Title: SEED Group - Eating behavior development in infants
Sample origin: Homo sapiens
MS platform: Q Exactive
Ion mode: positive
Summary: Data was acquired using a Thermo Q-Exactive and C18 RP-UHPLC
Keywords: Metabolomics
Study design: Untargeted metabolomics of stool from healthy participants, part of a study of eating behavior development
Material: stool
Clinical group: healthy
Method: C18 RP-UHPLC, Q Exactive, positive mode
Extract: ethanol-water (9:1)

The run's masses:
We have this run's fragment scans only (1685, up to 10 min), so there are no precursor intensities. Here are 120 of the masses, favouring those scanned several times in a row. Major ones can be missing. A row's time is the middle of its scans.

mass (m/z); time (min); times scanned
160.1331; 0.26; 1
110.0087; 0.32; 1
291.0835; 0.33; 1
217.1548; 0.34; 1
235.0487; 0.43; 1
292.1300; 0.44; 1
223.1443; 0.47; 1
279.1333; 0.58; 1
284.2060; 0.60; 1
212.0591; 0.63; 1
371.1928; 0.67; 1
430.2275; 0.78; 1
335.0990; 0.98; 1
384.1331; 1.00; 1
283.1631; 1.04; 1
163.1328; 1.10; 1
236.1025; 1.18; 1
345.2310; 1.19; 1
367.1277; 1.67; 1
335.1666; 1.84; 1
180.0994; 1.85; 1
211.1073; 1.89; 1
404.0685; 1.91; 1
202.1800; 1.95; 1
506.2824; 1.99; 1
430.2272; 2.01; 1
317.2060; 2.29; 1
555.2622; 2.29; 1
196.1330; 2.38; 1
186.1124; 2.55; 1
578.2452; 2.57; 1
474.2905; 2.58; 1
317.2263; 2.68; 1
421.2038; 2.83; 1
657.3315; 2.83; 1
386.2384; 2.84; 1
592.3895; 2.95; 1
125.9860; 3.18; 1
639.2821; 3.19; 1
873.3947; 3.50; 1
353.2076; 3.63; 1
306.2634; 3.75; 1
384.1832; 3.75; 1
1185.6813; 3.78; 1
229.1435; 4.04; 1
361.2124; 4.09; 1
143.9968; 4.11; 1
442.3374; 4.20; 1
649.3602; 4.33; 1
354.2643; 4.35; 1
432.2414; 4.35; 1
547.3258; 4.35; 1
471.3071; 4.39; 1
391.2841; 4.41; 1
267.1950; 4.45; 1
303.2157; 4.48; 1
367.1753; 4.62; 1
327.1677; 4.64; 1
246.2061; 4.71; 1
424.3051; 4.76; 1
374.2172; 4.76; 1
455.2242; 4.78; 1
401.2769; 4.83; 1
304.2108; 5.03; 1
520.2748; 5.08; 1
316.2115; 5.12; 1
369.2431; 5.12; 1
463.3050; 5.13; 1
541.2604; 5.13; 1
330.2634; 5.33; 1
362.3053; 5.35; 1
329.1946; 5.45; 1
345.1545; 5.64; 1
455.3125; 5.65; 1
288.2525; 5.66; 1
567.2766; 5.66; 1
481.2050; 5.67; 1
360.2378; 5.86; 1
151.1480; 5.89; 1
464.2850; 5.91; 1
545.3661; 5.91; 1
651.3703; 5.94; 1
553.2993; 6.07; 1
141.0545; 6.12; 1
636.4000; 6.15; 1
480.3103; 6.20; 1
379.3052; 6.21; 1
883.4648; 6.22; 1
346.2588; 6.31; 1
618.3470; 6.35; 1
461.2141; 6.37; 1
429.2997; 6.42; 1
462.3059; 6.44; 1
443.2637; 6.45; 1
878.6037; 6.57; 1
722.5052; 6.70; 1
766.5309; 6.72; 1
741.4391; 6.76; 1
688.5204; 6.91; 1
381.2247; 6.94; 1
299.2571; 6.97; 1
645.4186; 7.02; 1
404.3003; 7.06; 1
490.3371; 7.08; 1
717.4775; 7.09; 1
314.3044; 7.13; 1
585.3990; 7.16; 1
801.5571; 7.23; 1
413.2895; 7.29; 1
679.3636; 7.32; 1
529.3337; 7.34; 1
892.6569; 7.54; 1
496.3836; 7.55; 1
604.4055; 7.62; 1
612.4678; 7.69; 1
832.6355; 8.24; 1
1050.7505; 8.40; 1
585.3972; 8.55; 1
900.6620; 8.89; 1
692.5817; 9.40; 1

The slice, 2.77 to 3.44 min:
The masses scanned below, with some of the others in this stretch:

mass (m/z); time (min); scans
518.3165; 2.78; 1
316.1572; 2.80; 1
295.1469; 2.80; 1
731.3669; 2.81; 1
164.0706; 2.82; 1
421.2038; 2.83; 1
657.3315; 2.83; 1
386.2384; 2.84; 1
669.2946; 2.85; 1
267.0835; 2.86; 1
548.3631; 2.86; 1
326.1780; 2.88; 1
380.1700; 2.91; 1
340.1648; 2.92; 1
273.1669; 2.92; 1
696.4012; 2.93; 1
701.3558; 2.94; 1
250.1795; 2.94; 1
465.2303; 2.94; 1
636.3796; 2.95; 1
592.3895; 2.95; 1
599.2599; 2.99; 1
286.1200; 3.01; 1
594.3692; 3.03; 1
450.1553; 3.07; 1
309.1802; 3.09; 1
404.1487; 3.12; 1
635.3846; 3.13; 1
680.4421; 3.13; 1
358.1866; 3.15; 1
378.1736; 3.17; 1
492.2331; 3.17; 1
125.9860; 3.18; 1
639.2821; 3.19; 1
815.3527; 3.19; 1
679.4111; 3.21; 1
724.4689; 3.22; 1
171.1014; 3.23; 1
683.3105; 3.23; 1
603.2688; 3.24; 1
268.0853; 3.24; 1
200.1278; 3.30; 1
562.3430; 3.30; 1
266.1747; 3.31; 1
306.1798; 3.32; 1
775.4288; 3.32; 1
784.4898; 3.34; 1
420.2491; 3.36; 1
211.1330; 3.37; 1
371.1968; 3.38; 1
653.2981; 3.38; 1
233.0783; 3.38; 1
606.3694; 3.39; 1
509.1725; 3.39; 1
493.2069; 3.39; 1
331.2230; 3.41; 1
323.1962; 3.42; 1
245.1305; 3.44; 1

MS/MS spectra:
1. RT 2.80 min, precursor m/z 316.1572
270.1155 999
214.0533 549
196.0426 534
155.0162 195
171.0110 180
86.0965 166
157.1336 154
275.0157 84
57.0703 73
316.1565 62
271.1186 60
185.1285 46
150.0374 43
Precursor loses C2H6O to 270.1155. Ion formula probably C15H26NO4S+. Estimated probability 0.51.

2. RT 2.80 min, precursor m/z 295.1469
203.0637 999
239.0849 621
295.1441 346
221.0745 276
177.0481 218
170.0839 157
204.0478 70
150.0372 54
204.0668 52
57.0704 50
Precursor loses C4H8 to 239.0849. Fragments with one fitting formula: 57.0704 C4H9+. Formula: undetermined. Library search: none.

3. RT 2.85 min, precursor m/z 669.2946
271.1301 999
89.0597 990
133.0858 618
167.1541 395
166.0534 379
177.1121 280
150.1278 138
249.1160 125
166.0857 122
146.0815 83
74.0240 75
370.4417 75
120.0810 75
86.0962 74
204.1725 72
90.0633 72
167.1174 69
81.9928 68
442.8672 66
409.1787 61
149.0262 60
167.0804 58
Fragments with one fitting formula: 167.1541 C10H19N2+, 150.1278 C10H16N+, 146.0815 C6H12NO3+, 89.0597 C4H9O2+, 74.0240 C2H4NO2+. Possible markers: 89.0597 (polyethylene glycol unit). Formula: undetermined. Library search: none.

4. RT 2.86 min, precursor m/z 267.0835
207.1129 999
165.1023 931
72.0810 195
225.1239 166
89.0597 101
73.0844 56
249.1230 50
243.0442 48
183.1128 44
Ion formula probably C11H16NaO6+. This ion alone may not settle the call. Much of the strong signal is not assigned to this ion.

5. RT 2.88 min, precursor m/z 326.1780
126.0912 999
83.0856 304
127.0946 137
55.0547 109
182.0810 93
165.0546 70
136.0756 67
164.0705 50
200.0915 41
Fragments with one fitting formula: 83.0856 C6H11+, 55.0547 C4H7+. Candidate ion formulas, none certain: C17H28NO3S+, score 0.67. The first would be C17H27NO3S as [M+H]+. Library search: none.

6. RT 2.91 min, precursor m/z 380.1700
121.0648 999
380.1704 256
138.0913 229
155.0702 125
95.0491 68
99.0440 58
Ion formula probably C19H26NO7+. Estimated probability 0.88.

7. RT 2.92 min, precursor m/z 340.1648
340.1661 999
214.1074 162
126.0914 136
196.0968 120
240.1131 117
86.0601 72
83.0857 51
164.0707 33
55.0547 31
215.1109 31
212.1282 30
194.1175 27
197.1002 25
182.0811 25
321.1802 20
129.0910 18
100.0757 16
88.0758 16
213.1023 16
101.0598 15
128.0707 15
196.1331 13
Fragments with one fitting formula: 126.0914 C7H12NO+, 88.0758 C4H10NO+, 86.0601 C4H8NO+, 83.0857 C6H11+, 55.0547 C4H7+. Formula: undetermined. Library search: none.

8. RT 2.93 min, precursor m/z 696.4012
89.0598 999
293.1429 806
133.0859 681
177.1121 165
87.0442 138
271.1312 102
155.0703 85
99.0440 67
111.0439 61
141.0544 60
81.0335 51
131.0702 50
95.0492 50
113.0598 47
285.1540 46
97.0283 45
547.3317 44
Likely formula C29H58O17 ([M+NH4]+, ion C29H62NO17+). Estimated probability 0.88. Likely class: Organooxygen compounds.
Chance of each structure for C29H58O17 [M+NH4]+:
  OCCOCCOCCOCCOCCOCCOCCOCCOCCOCCOCCOCCOC1OCC(O)C(O)C1O (in silico) (14%)
  OCCOCCOCCOCCOCCOCCOCCOCCOCCOCCOCCOCCOC1OC(CO)C(O)C1O (in silico) (4%)
  not listed (82%)

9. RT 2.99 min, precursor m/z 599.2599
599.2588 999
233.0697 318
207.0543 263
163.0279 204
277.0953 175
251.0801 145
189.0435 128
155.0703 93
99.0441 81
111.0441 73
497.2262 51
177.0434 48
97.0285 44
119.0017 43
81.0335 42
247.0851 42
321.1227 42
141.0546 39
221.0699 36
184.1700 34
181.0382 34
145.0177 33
Fragments with one fitting formula: 111.0441 C6H7O2+, 99.0441 C5H7O2+, 97.0285 C5H5O2+, 81.0335 C5H5O+. Formula: undetermined. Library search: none.

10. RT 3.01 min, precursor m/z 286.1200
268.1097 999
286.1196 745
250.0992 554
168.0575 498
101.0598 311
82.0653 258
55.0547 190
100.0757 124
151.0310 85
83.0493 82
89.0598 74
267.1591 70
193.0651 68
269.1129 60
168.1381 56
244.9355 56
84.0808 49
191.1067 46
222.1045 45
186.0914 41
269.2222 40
Precursor loses H2O to 268.1097, 2 H2O to 250.0992. Likely formula C14H20ClNO3 ([M+H]+, ion C14H21ClNO3+). Estimated probability 0.79.

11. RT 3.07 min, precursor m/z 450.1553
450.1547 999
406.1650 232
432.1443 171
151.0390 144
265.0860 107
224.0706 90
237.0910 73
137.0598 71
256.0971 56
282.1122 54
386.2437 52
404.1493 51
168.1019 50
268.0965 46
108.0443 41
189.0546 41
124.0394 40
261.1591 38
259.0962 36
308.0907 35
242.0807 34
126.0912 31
Precursor loses H2O to 432.1443, CO2 to 406.1650, CH2O2 to 404.1493. Likely formula C25H23NO7 ([M+H]+, ion C25H24NO7+). Estimated probability 0.89.

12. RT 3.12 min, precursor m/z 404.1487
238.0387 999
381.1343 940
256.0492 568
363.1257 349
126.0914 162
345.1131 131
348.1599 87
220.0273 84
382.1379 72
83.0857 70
Fragments with one fitting formula: 126.0914 C7H12NO+, 83.0857 C6H11+. Formula: undetermined. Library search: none.

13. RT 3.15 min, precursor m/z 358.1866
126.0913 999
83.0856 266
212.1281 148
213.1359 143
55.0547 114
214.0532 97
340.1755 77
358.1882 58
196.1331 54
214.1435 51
Precursor loses C6H10O4 to 212.1281. Fragments with one fitting formula: 83.0856 C6H11+, 55.0547 C4H7+. Candidate ion formulas, none certain: C17H28NO7+, score 0.59. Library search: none.

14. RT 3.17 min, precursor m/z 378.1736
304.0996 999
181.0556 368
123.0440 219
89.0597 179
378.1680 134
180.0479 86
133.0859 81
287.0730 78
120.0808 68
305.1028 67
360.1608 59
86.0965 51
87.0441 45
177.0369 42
Ion formula probably C20H28NO4S+. Estimated probability 0.59.

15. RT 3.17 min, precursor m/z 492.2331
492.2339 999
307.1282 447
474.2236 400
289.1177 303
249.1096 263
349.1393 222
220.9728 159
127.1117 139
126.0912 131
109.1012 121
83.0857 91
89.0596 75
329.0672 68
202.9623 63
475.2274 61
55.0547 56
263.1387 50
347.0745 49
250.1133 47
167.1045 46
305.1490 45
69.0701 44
Precursor loses H2O to 474.2236. Ion formula probably C24H34N3O8+. A better scan would help confirm this. Estimated probability 0.59.

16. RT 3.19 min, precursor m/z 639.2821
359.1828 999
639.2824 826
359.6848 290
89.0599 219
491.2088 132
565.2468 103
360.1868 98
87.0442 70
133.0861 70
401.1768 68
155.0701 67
Fragments with one fitting formula: 133.0861 C6H13O3+, 89.0599 C4H9O2+, 87.0442 C4H7O2+. Possible markers: 89.0599 (polyethylene glycol unit). Formula: undetermined. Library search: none.

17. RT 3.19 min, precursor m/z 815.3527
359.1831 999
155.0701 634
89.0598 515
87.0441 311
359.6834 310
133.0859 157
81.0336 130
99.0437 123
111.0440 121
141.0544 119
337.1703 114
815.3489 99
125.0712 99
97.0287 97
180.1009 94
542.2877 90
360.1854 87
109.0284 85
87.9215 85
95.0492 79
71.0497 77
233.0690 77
Fragments with one fitting formula: 125.0712 C6H9N2O+, 97.0287 C5H5O2+, 89.0598 C4H9O2+, 87.0441 C4H7O2+, 81.0336 C5H5O+. Possible markers: 89.0598 (polyethylene glycol unit). Formula: undetermined. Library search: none.

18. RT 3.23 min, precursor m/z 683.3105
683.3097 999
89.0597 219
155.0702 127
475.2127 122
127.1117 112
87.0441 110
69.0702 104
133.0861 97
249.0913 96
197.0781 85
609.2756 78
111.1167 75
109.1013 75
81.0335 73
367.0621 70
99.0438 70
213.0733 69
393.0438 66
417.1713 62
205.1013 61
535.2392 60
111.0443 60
Fragments with one fitting formula: 133.0861 C6H13O3+, 111.1167 C8H15+, 89.0597 C4H9O2+, 87.0441 C4H7O2+, 69.0702 C5H9+. Possible markers: 133.0861 (polyethylene glycol unit), 89.0597 (polyethylene glycol unit). Formula: undetermined. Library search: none.

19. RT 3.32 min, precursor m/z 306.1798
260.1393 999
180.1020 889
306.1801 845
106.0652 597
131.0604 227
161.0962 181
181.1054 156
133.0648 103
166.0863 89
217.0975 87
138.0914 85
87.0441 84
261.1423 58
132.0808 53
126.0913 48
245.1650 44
Precursor loses C2H6O to 260.1393. Fragments with one fitting formula: 138.0914 C8H12NO+, 132.0808 C9H10N+, 131.0604 C8H7N2+, 106.0652 C7H8N+, 87.0441 C4H7O2+. Candidate ion formulas, none certain: C16H24N3O3+, score 0.58. The first would be C16H23N3O3 as [M+H]+. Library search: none.

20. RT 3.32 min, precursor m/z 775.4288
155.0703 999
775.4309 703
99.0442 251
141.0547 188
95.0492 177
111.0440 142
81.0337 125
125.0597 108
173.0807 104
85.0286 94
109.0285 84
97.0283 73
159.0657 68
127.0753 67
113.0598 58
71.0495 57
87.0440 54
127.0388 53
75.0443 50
Fragments with one fitting formula: 155.0703 C8H11O3+, 141.0547 C7H9O3+, 99.0442 C5H7O2+, 95.0492 C6H7O+, 81.0337 C5H5O+. Formula: undetermined. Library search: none.

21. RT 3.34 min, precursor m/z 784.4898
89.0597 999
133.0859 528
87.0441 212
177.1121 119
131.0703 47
[M+NH4]+ of C34H70O18, probably HO-PEG17-OH, OCCOCCOCCOCCOCCOCCOCCOCCOCCOCCOCCOCCOCCOCCOCCOCCOCCO. Estimated probability 0.87. Likely class: Organooxygen compounds.
Chance of each structure for C34H70O18 [M+NH4]+:
  HO-PEG17-OH, OCCOCCOCCOCCOCCOCCOCCOCCOCCOCCOCCOCCOCCOCCOCCOCCOCCO (87%)
  not listed (13%)

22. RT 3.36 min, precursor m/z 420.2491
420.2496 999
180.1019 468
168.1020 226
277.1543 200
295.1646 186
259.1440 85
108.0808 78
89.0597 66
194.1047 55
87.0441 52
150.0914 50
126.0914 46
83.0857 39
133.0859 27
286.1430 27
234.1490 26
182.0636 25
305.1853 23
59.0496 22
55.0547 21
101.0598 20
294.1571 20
Ion formula probably C22H34N3O5+. A better scan would help confirm this. Estimated probability 0.80.

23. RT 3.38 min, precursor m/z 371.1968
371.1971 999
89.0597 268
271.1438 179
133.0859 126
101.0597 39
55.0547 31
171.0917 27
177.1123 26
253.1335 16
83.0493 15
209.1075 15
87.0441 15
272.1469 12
Ion formula probably C21H27N2O4+. Estimated probability 0.59.

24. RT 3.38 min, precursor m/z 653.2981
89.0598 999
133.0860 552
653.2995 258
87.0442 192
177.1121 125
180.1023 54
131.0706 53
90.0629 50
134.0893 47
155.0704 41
Fragments with one fitting formula: 133.0860 C6H13O3+, 131.0706 C6H11O3+, 89.0598 C4H9O2+, 87.0442 C4H7O2+. Possible markers: 133.0860 (polyethylene glycol unit), 89.0598 (polyethylene glycol unit). Formula: undetermined. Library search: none.

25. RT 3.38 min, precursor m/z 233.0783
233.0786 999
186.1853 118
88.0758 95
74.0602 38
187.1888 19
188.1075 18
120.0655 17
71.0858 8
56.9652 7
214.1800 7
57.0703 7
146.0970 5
Ion formula probably C11H14NaO4+. A better scan would help confirm this.

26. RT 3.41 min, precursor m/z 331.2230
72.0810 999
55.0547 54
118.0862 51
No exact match. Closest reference: Val-Glu, CC(C)C(N)C(=O)NC(CCC(=O)O)C(=O)O ([M+H]+ 247.1288), shifted by +84.0939 (+C6H12). 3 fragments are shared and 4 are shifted. That gives C16H30N2O5 ([M+H]+). The scaffold is a hypothesis.

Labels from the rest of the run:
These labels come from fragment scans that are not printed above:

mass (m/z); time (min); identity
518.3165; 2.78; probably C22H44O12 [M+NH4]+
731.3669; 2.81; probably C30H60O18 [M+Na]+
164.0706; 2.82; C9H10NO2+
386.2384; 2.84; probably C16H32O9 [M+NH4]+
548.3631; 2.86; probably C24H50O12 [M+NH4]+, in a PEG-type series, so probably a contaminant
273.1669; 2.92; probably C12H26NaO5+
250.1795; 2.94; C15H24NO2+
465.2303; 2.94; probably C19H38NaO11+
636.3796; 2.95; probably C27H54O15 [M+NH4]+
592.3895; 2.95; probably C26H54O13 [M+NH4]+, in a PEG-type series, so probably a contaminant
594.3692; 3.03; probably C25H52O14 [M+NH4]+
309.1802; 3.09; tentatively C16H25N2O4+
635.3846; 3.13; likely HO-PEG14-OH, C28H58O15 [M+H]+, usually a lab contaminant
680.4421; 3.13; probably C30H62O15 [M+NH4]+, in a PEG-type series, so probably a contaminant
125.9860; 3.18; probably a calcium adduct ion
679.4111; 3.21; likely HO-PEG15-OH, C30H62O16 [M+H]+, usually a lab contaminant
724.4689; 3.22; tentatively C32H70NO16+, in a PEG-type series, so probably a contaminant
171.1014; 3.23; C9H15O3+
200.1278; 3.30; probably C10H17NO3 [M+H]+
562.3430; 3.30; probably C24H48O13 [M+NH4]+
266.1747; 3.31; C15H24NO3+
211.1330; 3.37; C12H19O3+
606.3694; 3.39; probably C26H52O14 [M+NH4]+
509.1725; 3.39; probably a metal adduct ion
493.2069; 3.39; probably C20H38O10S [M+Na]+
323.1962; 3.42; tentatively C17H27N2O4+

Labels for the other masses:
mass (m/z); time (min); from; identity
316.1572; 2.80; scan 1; tentatively C15H26NO4S+
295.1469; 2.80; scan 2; no label
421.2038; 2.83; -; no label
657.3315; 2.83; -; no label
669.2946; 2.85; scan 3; no label
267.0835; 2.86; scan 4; tentatively C11H16NaO6+ (the spectrum may be mixed)
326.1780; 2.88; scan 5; no label
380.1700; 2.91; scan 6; tentatively C19H26NO7+
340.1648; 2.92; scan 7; no label
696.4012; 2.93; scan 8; probably C29H58O17 [M+NH4]+
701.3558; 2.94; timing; probably [M+Na]+ of the molecule that gives 696.4012 (C29H58O17)
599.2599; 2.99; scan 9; no label
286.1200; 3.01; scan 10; probably C14H20ClNO3 [M+H]+
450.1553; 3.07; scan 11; probably C25H23NO7 [M+H]+
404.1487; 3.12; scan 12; no label
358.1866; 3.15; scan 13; no label
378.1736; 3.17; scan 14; tentatively C20H28NO4S+
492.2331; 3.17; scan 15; tentatively C24H34N3O8+
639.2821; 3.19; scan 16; no label
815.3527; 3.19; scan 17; no label
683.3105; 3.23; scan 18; no label
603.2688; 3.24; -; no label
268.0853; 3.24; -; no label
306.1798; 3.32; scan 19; no label
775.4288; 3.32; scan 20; no label
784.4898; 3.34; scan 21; likely HO-PEG17-OH, C34H70O18 [M+NH4]+, usually a lab contaminant
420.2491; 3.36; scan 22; tentatively C22H34N3O5+
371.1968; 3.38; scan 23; tentatively C21H27N2O4+
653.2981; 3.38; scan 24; no label
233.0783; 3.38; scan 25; tentatively C11H14NaO4+
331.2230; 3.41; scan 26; probably C16H30N2O5 [M+H]+
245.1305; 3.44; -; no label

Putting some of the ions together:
- At 2.93 min, 2 masses probably come from one molecule, C29H58O17: 696.4012 [M+NH4]+ and 701.3558 [M+Na]+.